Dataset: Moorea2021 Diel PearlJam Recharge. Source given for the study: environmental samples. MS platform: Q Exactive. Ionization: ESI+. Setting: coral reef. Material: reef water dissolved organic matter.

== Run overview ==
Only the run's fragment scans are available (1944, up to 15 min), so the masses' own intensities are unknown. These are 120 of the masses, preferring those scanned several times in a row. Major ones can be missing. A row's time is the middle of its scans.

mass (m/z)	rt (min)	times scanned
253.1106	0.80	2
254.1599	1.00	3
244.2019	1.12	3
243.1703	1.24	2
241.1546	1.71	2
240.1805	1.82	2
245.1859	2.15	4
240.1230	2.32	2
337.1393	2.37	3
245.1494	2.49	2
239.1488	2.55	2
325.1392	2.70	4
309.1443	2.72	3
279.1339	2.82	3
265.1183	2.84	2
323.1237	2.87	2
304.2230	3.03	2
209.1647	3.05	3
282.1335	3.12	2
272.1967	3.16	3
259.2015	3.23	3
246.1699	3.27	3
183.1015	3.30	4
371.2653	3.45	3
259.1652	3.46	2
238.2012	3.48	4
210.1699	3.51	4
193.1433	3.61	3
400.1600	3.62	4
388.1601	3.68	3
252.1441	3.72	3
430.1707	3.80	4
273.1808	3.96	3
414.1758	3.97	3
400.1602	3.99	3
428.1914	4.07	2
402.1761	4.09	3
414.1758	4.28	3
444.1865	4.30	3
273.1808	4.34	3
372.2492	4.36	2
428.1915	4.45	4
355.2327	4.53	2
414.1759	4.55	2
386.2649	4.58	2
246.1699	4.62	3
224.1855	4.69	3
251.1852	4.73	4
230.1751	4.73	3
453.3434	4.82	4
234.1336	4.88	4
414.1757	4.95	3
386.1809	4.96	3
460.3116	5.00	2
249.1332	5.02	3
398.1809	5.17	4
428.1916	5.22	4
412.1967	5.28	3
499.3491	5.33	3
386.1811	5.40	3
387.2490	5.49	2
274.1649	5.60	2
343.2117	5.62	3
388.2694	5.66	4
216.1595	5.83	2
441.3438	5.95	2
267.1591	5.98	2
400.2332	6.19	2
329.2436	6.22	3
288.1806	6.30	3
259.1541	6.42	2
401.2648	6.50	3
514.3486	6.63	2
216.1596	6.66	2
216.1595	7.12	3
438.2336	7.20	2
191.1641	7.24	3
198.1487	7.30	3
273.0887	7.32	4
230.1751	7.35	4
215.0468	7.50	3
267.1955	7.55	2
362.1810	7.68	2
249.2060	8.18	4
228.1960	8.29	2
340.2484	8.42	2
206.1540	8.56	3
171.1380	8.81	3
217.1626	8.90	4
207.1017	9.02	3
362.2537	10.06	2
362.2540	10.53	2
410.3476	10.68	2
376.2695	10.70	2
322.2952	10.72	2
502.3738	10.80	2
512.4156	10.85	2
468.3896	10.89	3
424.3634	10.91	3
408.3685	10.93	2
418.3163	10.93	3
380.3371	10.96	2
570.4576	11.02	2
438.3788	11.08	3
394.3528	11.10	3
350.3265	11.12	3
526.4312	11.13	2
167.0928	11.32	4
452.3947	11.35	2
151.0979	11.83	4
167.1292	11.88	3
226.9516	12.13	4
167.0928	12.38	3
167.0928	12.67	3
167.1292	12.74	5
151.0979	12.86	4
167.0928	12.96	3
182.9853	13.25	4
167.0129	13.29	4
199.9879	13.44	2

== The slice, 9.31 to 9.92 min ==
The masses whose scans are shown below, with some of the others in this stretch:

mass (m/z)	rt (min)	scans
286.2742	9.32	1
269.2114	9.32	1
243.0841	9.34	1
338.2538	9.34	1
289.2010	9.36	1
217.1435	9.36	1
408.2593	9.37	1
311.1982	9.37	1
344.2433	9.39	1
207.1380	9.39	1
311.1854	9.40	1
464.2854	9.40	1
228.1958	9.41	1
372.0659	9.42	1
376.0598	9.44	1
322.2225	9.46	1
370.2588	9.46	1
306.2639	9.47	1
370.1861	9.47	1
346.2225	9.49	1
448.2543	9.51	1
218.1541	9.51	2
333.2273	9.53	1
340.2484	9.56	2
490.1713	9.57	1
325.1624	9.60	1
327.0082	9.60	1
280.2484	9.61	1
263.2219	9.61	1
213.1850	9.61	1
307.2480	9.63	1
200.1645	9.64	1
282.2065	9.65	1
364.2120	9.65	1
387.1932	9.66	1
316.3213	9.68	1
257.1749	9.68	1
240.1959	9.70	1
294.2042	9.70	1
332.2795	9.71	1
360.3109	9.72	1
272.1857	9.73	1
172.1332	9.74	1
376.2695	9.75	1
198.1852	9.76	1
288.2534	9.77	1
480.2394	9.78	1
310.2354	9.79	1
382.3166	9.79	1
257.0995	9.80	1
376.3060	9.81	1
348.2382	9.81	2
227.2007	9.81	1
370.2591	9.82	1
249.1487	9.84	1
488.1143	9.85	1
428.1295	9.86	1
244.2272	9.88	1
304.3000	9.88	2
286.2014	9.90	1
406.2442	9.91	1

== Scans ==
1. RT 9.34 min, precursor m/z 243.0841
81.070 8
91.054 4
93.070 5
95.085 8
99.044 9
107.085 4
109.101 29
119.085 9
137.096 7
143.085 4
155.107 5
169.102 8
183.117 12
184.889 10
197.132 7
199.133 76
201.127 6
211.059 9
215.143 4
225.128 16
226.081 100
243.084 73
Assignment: Composition C15H15OS+; not identified further. A better scan would help confirm this.

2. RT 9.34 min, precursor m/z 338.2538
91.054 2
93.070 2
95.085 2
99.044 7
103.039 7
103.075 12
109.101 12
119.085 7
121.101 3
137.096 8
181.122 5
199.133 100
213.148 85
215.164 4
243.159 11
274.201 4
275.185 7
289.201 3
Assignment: C16H36NO6+; most likely C16H32O6 as [M+NH4]+. No structure assigned. Much of the strong signal is not assigned to this ion.

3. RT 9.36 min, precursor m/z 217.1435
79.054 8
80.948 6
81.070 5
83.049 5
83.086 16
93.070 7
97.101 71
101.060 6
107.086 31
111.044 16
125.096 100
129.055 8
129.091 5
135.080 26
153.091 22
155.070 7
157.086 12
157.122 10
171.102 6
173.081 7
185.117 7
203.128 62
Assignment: Likely Dimethyl azelate, COC(=O)CCCCCCCC(=O)OC (C11H20O4, [M+H]+). Confidence 0.70. Class: Fatty Acyls.
Peak assignments: m/z 79.054 C6H7+; m/z 81.070 C6H9+ loss of C5H12O4; m/z 83.049 C5H7O+ loss of C6H14O3; m/z 83.086 C6H11+ loss of C5H10O4; m/z 93.070 C7H9+; m/z 97.101 C7H13+ loss of C4H8O4; m/z 101.060 C5H9O2+ loss of C6H12O2; m/z 107.086 C8H11+; m/z 111.044 C6H7O2+; m/z 125.096 C8H13O+ loss of C3H8O3; m/z 129.055 C6H9O3+ loss of C5H12O; m/z 129.091 C7H13O2+ loss of C4H8O2; m/z 135.080 C9H11O+; m/z 153.091 C9H13O2+; m/z 155.070 C8H11O3+; m/z 157.086 C8H13O3+ loss of C3H8O; m/z 157.122 C9H17O2+ loss of C2H4O2; m/z 171.102 C9H15O3+ loss of C2H6O; m/z 173.081 C8H13O4+ loss of C3H8; m/z 185.117 C10H17O3+ loss of CH4O; m/z 203.128 C10H19O4+ loss of CH2
Possible structures for C11H20O4 [M+H]+ (probability): Dimethyl azelate, COC(=O)CCCCCCCC(=O)OC 0.70; 10-Methoxy-10-oxodecanoic acid, COC(=O)CCCCCCCCC(=O)O 0.04; not listed 0.26

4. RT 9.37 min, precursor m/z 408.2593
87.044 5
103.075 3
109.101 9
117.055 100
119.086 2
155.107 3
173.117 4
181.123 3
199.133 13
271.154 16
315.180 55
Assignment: C19H38NO8+; most likely C19H34O8 as [M+NH4]+. No structure assigned. Confidence 0.85.
Peak assignments: m/z 87.044 C4H7O2+; m/z 109.101 C8H13+; m/z 117.055 C5H9O3+; m/z 173.117 C9H17O3+; m/z 199.133 C11H19O3+; m/z 315.180 C16H27O6+

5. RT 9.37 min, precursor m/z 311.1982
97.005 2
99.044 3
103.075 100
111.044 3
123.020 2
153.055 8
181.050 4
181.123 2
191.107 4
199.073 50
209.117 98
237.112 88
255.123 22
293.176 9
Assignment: Low-mass fragments fit 153.055 C8H9O3+, 103.075 C5H11O2+.

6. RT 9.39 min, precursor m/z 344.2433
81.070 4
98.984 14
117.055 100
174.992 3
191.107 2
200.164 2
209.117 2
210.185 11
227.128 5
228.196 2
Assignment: Best ion formula, uncertain: C18H34NO5+. Confidence 0.77.
Peak assignments: m/z 117.055 C5H9O3+; m/z 210.185 C13H24NO+ loss of C5H10O4; m/z 227.128 C12H19O4+ loss of C6H15NO

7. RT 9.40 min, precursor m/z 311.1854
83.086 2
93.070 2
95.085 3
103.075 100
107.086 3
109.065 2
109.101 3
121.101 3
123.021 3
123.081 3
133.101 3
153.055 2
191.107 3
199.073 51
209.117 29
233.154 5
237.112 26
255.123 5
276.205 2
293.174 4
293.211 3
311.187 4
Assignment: C17H27O5+; most likely C17H26O5 as [M+H]+. No structure assigned. A better scan would help confirm this. Confidence 0.72.
Peak assignments: m/z 103.075 C5H11O2+; m/z 209.117 C12H17O3+ loss of C5H10O2; m/z 233.154 C15H21O2+ loss of C2H6O3; m/z 237.112 C13H17O4+ loss of C4H10O; m/z 255.123 C13H19O5+ loss of C4H8; m/z 311.187 precursor

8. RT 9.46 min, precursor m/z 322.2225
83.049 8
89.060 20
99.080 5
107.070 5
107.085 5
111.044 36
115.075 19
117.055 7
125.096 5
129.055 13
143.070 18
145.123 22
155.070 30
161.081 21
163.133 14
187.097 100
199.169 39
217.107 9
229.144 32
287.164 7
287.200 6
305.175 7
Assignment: C15H32NO6+; most likely C15H28O6 as [M+NH4]+. No structure assigned. Confidence 0.98.
Peak assignments: m/z 83.049 C5H7O+; m/z 89.060 C4H9O2+; m/z 99.080 C6H11O+; m/z 107.070 C4H11O3+; m/z 107.085 C8H11+; m/z 111.044 C6H7O2+; m/z 115.075 C6H11O2+; m/z 117.055 C5H9O3+; m/z 125.096 C8H13O+; m/z 129.055 C6H9O3+; m/z 143.070 C7H11O3+; m/z 145.123 C8H17O2+ loss of C7H15NO4; m/z 155.070 C8H11O3+; m/z 161.081 C7H13O4+ loss of C8H19NO2; m/z 163.133 C8H19O3+ loss of C7H13NO3; m/z 199.169 C12H23O2+ loss of C3H9NO4; m/z 229.144 C12H21O4+

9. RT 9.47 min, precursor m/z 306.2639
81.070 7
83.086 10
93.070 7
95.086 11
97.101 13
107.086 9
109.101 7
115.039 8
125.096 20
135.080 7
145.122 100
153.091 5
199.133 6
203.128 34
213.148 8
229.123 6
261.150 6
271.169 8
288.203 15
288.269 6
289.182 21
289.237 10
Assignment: Best ion formula, uncertain: C16H36NO4+. A better scan would help confirm this. Confidence 0.73.
Peak assignments: m/z 81.070 C6H9+; m/z 83.086 C6H11+; m/z 93.070 C7H9+; m/z 95.086 C7H11+; m/z 97.101 C7H13+; m/z 107.086 C8H11+; m/z 109.101 C8H13+; m/z 115.039 C5H7O3+; m/z 125.096 C8H13O+; m/z 135.080 C9H11O+; m/z 145.122 C8H17O2+ loss of C8H19NO2; m/z 153.091 C9H13O2+; m/z 289.237 C16H33O4+ loss of NH3

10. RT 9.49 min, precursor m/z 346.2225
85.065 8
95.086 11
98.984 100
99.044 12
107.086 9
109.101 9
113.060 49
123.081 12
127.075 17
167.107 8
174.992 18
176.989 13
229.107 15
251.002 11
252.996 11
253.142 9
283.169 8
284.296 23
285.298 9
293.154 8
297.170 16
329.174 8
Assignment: Composition C17H32NO6+; not identified further. A better scan would help confirm this.

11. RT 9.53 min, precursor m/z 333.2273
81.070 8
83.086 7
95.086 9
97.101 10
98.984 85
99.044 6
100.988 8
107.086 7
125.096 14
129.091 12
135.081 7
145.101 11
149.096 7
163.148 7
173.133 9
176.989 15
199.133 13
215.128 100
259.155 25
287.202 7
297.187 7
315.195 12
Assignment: C17H33O6+; most likely C17H32O6 as [M+H]+. No structure assigned. Confidence 0.74.
Peak assignments: m/z 81.070 C6H9+; m/z 83.086 C6H11+; m/z 95.086 C7H11+; m/z 97.101 C7H13+; m/z 99.044 C5H7O2+; m/z 107.086 C8H11+; m/z 125.096 C8H13O+; m/z 129.091 C7H13O2+; m/z 135.081 C9H11O+; m/z 145.101 C11H13+; m/z 149.096 C10H13O+; m/z 163.148 C12H19+; m/z 173.133 C13H17+; m/z 199.133 C11H19O3+ loss of C6H14O3; m/z 215.128 C11H19O4+ loss of C6H14O2; m/z 259.155 C13H23O5+ loss of C4H10O

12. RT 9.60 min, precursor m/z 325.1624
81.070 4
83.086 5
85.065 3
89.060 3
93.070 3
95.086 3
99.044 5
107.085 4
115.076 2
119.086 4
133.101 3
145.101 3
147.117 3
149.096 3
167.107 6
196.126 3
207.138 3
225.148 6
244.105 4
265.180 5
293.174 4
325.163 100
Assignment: Best ion formula, uncertain: C15H26NaO6+. This ion alone may not settle the call. Confidence 0.82.
Peak assignments: m/z 81.070 C6H9+; m/z 83.086 C6H11+; m/z 85.065 C5H9O+; m/z 89.060 C4H9O2+; m/z 93.070 C7H9+; m/z 95.086 C7H11+; m/z 99.044 C5H7O2+; m/z 107.085 C8H11+; m/z 115.076 C6H11O2+; m/z 119.086 C9H11+; m/z 133.101 C10H13+; m/z 145.101 C11H13+; m/z 147.117 C11H15+; m/z 149.096 C10H13O+; m/z 167.107 C10H15O2+ loss of C5H11NaO4; m/z 207.138 C13H19O2+; m/z 225.148 C13H21O3+ loss of C2H5NaO3; m/z 325.163 precursor

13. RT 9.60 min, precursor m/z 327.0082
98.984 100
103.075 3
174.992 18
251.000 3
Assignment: Best ion formula, uncertain: C9H19Cl3O4P+. Confidence 0.80.
Possible structures for C9H18Cl3O4P [M+H]+ (probability): Tris(2-chloropropyl) phosphate, CC(Cl)COP(=O)(OCC(C)Cl)OCC(C)Cl 0.38; Tris(1-chloro-2-propyl)phosphate, CC(CCl)OP(=O)(OC(C)CCl)OC(C)CCl 0.17; bis(1-chloropropan-2-yl) 2-chloropropyl phosphate, CC(Cl)COP(=O)(OC(C)CCl)OC(C)CCl 0.06; 1-chloropropan-2-yl bis(2-chloropropyl) phosphate, CC(Cl)COP(=O)(OCC(C)Cl)OC(C)CCl 0.04; Tris(3-chloropropyl) phosphate, O=P(OCCCCl)(OCCCCl)OCCCCl 0.04; not listed 0.31

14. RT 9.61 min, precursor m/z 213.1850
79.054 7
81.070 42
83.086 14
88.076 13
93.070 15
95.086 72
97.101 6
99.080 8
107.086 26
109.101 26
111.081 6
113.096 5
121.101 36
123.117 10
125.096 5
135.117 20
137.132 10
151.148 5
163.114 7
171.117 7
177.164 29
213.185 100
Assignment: C13H25O2+; most likely C13H24O2 as [M+H]+. No structure assigned. Confidence 0.87.
Peak assignments: m/z 79.054 C6H7+; m/z 81.070 C6H9+ loss of C7H16O2; m/z 83.086 C6H11+ loss of C7H14O2; m/z 93.070 C7H9+; m/z 95.086 C7H11+ loss of C6H14O2; m/z 97.101 C7H13+ loss of C6H12O2; m/z 99.080 C6H11O+ loss of C7H14O; m/z 107.086 C8H11+; m/z 109.101 C8H13+ loss of C5H12O2; m/z 111.081 C7H11O+ loss of C6H14O; m/z 113.096 C7H13O+ loss of C6H12O; m/z 123.117 C9H15+ loss of C4H10O2; m/z 125.096 C8H13O+ loss of C5H12O; m/z 135.117 C10H15+; m/z 137.132 C10H17+ loss of C3H8O2; m/z 151.148 C11H19+ loss of C2H6O2; m/z 177.164 C13H21+ loss of 2 H2O; m/z 213.185 precursor

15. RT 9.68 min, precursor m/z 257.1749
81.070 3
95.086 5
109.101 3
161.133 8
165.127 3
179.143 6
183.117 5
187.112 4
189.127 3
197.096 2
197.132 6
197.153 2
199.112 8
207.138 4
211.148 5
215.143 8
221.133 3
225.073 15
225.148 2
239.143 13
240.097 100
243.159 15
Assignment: Best ion formula, uncertain: C14H25O4+.

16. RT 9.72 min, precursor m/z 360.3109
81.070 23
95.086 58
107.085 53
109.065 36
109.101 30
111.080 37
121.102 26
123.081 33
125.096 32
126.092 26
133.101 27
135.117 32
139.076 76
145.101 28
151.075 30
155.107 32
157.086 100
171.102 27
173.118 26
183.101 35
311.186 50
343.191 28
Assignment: Best ion formula, uncertain: C20H42NO4+. A better scan would help confirm this. Confidence 0.81.
Peak assignments: m/z 81.070 C6H9+; m/z 95.086 C7H11+; m/z 107.085 C8H11+; m/z 109.065 C7H9O+; m/z 109.101 C8H13+; m/z 111.080 C7H11O+; m/z 121.102 C9H13+; m/z 123.081 C8H11O+; m/z 125.096 C8H13O+; m/z 126.092 C7H12NO+; m/z 133.101 C10H13+; m/z 135.117 C10H15+; m/z 139.076 C8H11O2+; m/z 145.101 C11H13+; m/z 151.075 C9H11O2+; m/z 155.107 C9H15O2+; m/z 157.086 C8H13O3+; m/z 171.102 C9H15O3+; m/z 173.118 C9H17O3+ loss of C11H25NO; m/z 183.101 C10H15O3+

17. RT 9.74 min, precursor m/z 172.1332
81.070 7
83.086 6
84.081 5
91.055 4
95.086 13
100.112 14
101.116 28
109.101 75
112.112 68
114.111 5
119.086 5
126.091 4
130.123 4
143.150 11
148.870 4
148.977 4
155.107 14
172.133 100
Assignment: C9H18NO2+; most likely C9H17NO2 as [M+H]+. No structure assigned. Confidence 0.77.
Peak assignments: m/z 81.070 C6H9+ loss of C3H9NO2; m/z 83.086 C6H11+ loss of C3H7NO2; m/z 84.081 C5H10N+ loss of C4H8O2; m/z 91.055 C7H7+; m/z 95.086 C7H11+ loss of C2H7NO2; m/z 100.112 C6H14N+ loss of C3H4O2; m/z 109.101 C8H13+ loss of CH5NO2; m/z 112.112 C7H14N+ loss of C2H4O2; m/z 119.086 C9H11+ loss of 2 H2O + NH3; m/z 126.091 C7H12NO+ loss of C2H6O; m/z 130.123 C7H16NO+ loss of C2H2O; m/z 155.107 C9H15O2+ loss of NH3; m/z 172.133 precursor

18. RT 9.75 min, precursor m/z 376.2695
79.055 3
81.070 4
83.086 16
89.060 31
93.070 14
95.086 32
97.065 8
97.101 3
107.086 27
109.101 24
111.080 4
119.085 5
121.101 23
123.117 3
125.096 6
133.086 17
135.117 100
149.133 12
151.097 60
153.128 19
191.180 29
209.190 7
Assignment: C19H38NO6+; most likely C19H34O6 as [M+NH4]+. No structure assigned. Confidence 0.72.
Peak assignments: m/z 81.070 C6H9+; m/z 83.086 C6H11+; m/z 89.060 C4H9O2+; m/z 93.070 C7H9+; m/z 95.086 C7H11+; m/z 97.065 C6H9O+; m/z 107.086 C8H11+; m/z 109.101 C8H13+; m/z 111.080 C7H11O+; m/z 119.085 C9H11+; m/z 121.101 C9H13+; m/z 125.096 C8H13O+; m/z 133.086 C6H13O3+; m/z 135.117 C10H15+; m/z 149.133 C11H17+; m/z 151.097 C6H15O4+; m/z 153.128 C10H17O+; m/z 191.180 C14H23+; m/z 209.190 C14H25O+ loss of C5H13NO5

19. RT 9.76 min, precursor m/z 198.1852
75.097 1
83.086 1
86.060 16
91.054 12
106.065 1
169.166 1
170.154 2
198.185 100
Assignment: Tentatively the lipid FA 11:1 amide of methylamine (C12H23NO, [M+H]+). Confidence 0.51.
Peak assignments: m/z 83.086 C6H11+ loss of C6H13NO; m/z 86.060 C4H8NO+ loss of C8H16; m/z 91.054 C7H7+; m/z 170.154 C10H20NO+ loss of C2H4; m/z 198.185 precursor

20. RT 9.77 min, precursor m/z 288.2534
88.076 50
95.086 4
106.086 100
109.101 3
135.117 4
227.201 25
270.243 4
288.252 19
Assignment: [M+H]+, C16H33NO3, CCCCCCCCCCCC(=O)N(CCO)CCO, Lauryl diethanolamide [level 2] Branching and double-bond position are not determined by this spectrum. Compound class: Fatty Acyls.
Peak assignments: m/z 88.076 C4H10NO+; m/z 95.086 C7H11+; m/z 106.086 C4H12NO2+ loss of C12H22O; m/z 109.101 C8H13+; m/z 227.201 C14H27O2+ loss of C2H7NO; m/z 270.243 C16H32NO2+ loss of H2O; m/z 288.252 precursor

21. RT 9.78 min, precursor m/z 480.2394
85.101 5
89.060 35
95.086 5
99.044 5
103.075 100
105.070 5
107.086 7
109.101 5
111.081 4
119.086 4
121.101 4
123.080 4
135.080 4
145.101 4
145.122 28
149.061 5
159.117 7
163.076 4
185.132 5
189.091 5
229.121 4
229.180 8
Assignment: Low-mass fragments fit 159.117 C12H15+, 145.122 C8H17O2+, 107.086 C8H11+, 103.075 C5H11O2+, 95.086 C7H11+, 89.060 C4H9O2+, 85.101 C6H13+. Commonly read as 89.060 (polyethylene glycol unit), though other structures fit. Tentative formulas, best first: C28H34NO6+, score 0.17.

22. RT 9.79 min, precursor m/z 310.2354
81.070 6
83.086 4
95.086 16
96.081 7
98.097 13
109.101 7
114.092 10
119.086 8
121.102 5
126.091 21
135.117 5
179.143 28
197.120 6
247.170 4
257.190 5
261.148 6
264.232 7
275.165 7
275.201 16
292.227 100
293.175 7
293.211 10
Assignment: Elutes with scan 20, and together they fit one molecule, C16H33NO3, as [M+H]+ there and [M+Na]+ here. The ion is then C16H33NNaO3+.

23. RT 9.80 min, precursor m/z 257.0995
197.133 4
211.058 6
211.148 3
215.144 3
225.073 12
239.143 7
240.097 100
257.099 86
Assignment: C16H17OS+; most likely C16H16OS as [M+H]+. No structure assigned. Confidence 0.89.
Peak assignments: m/z 197.133 C15H17+ loss of COS; m/z 211.058 C14H11S+ loss of C2H6O; m/z 225.073 C15H13S+ loss of CH4O; m/z 240.097 C16H16S+•; m/z 257.099 precursor
Possible structures for C16H16OS [M+H]+ (probability): 3-ethyl-8-methyl-6H-benzo[c]thiochromene 5-oxide, CCc1ccc2c(c1)S(=O)Cc1cc(C)ccc1-2 0.04; 2,9,9-trimethylthioxanthene 10-oxide, Cc1ccc2c(c1)C(C)(C)c1ccccc1S2=O 0.03; CCc1ccc2c(c1)S(=O)c1cc(CC)ccc1-2 (in silico) 0.03; not listed 0.90

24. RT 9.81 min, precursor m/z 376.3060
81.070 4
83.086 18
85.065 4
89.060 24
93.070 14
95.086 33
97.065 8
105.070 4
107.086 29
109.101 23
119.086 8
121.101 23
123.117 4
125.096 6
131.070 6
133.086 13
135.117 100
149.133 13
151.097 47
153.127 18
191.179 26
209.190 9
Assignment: C20H42NO5+; most likely C20H38O5 as [M+NH4]+. No structure assigned. Confidence 0.89.
Peak assignments: m/z 83.086 C6H11+; m/z 85.065 C5H9O+; m/z 93.070 C7H9+; m/z 95.086 C7H11+; m/z 97.065 C6H9O+; m/z 105.070 C8H9+; m/z 107.086 C8H11+; m/z 109.101 C8H13+; m/z 119.086 C9H11+; m/z 121.101 C9H13+; m/z 123.117 C9H15+; m/z 125.096 C8H13O+; m/z 131.070 C6H11O3+; m/z 135.117 C10H15+; m/z 149.133 C11H17+; m/z 151.097 C6H15O4+; m/z 153.127 C10H17O+; m/z 191.179 C14H23+

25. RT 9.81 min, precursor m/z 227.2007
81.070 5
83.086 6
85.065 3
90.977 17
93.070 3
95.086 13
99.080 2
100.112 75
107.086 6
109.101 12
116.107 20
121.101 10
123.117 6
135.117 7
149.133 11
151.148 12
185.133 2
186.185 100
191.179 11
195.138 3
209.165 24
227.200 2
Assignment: Composition C14H27O2+; not identified further. A better scan would help confirm this. Much of the strong signal is not assigned to this ion.

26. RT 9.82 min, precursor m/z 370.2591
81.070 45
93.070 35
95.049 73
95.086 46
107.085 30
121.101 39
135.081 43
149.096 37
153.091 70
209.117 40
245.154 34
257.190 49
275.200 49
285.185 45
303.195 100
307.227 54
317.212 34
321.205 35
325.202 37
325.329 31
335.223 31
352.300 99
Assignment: C20H36NO5+; most likely C20H32O5 as [M+NH4]+. No structure assigned. Confidence 0.83.
Peak assignments: m/z 81.070 C6H9+; m/z 93.070 C7H9+; m/z 95.049 C6H7O+; m/z 95.086 C7H11+; m/z 107.085 C8H11+; m/z 121.101 C9H13+; m/z 135.081 C9H11O+; m/z 149.096 C10H13O+; m/z 153.091 C9H13O2+; m/z 209.117 C12H17O3+ loss of C8H19NO2; m/z 257.190 C18H25O+; m/z 275.200 C18H27O2+; m/z 285.185 C19H25O2+; m/z 303.195 C19H27O3+; m/z 307.227 C19H31O3+ loss of CH5NO2; m/z 317.212 C20H29O3+ loss of 2 H2O + NH3; m/z 321.205 C19H29O4+; m/z 325.202 C18H29O5+ loss of C2H7N

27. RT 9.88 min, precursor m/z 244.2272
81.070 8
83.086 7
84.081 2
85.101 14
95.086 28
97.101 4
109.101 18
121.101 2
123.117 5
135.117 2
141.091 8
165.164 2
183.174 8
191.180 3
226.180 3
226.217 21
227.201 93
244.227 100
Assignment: Tentatively N-lauroylethanolamine, CCCCCCCCCCCC(=O)NCCO or a related isomer (C14H29NO2, [M+H]+). Confidence 0.51. Class: Organonitrogen compounds.
Peak assignments: m/z 81.070 C6H9+; m/z 83.086 C6H11+ loss of C8H19NO2; m/z 85.101 C6H13+ loss of C8H17NO2; m/z 95.086 C7H11+; m/z 97.101 C7H13+ loss of C7H17NO2; m/z 109.101 C8H13+; m/z 123.117 C9H15+; m/z 183.174 C12H23O+ loss of C2H7NO; m/z 226.217 C14H28NO+ loss of H2O; m/z 227.201 C14H27O2+ loss of NH3; m/z 244.227 precursor

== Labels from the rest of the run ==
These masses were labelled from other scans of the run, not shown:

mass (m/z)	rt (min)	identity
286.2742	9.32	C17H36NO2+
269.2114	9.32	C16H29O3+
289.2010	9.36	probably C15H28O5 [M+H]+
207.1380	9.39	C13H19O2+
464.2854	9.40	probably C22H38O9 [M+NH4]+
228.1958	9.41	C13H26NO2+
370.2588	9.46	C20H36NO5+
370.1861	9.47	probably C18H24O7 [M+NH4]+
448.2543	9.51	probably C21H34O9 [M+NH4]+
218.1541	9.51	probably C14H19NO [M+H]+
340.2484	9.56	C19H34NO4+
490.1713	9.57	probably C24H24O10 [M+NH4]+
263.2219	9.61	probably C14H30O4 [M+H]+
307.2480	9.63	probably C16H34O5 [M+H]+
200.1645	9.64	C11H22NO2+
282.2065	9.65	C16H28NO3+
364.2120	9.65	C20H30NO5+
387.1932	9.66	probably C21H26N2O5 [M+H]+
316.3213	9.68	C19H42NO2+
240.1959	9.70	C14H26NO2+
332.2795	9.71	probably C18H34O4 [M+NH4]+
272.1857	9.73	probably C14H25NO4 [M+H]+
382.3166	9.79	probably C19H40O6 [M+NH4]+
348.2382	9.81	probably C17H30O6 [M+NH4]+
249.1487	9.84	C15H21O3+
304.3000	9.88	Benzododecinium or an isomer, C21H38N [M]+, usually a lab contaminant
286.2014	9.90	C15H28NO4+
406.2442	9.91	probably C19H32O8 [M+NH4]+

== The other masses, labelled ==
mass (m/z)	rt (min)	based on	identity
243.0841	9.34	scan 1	probably C15H15OS+
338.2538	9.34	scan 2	probably C16H32O6 [M+NH4]+ (the spectrum may be mixed)
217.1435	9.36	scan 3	likely Dimethyl azelate, C11H20O4 [M+H]+
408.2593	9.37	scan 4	probably C19H34O8 [M+NH4]+
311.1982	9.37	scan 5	unlabelled
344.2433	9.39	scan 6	tentatively C18H34NO5+
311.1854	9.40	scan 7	probably C17H26O5 [M+H]+
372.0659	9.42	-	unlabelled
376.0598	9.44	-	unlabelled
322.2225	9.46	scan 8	probably C15H28O6 [M+NH4]+
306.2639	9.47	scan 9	tentatively C16H36NO4+
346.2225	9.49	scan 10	probably C17H32NO6+
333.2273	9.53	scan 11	probably C17H32O6 [M+H]+
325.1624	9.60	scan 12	tentatively C15H26NaO6+
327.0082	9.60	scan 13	tentatively C9H19Cl3O4P+
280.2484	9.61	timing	probably [M+NH4]+ of the molecule that gives 263.2219 (C14H30O4)
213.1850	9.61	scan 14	probably C13H24O2 [M+H]+
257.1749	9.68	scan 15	tentatively C14H25O4+
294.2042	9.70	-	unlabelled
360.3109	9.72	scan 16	tentatively C20H42NO4+
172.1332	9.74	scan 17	probably C9H17NO2 [M+H]+
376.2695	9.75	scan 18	probably C19H34O6 [M+NH4]+
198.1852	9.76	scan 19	tentatively FA 11:1 amide of methylamine, C12H23NO [M+H]+
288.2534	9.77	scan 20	putatively Lauryl diethanolamide or an isomer, C16H33NO3 [M+H]+, usually a lab contaminant
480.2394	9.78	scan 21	unlabelled
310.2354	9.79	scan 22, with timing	probably [M+Na]+ of the molecule that gives 288.2534 (putatively Lauryl diethanolamide or an isomer), usually a lab contaminant
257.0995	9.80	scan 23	probably C16H16OS [M+H]+
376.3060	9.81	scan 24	probably C20H38O5 [M+NH4]+
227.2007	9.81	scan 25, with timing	probably [M+H-NH3]+ of the molecule that gives 244.2272 (tentatively N-lauroylethanolamine or an isomer)
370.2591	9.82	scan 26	probably C20H32O5 [M+NH4]+
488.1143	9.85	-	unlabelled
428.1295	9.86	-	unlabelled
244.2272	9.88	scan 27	tentatively N-lauroylethanolamine or an isomer, C14H29NO2 [M+H]+

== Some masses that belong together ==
- At 9.61 min, 2 masses probably come from one molecule, C14H30O4: 263.2219 [M+H]+ and 280.2484 [M+NH4]+.
- At 9.77 min, 2 masses probably come from one molecule, putatively Lauryl diethanolamide or an isomer (C16H33NO3), usually a lab contaminant: 288.2534 [M+H]+ and 310.2354 [M+Na]+.
- At 9.88 min, 2 masses probably come from one molecule, tentatively N-lauroylethanolamine or an isomer (C14H29NO2): 244.2272 [M+H]+ and 227.2007 [M+H-NH3]+.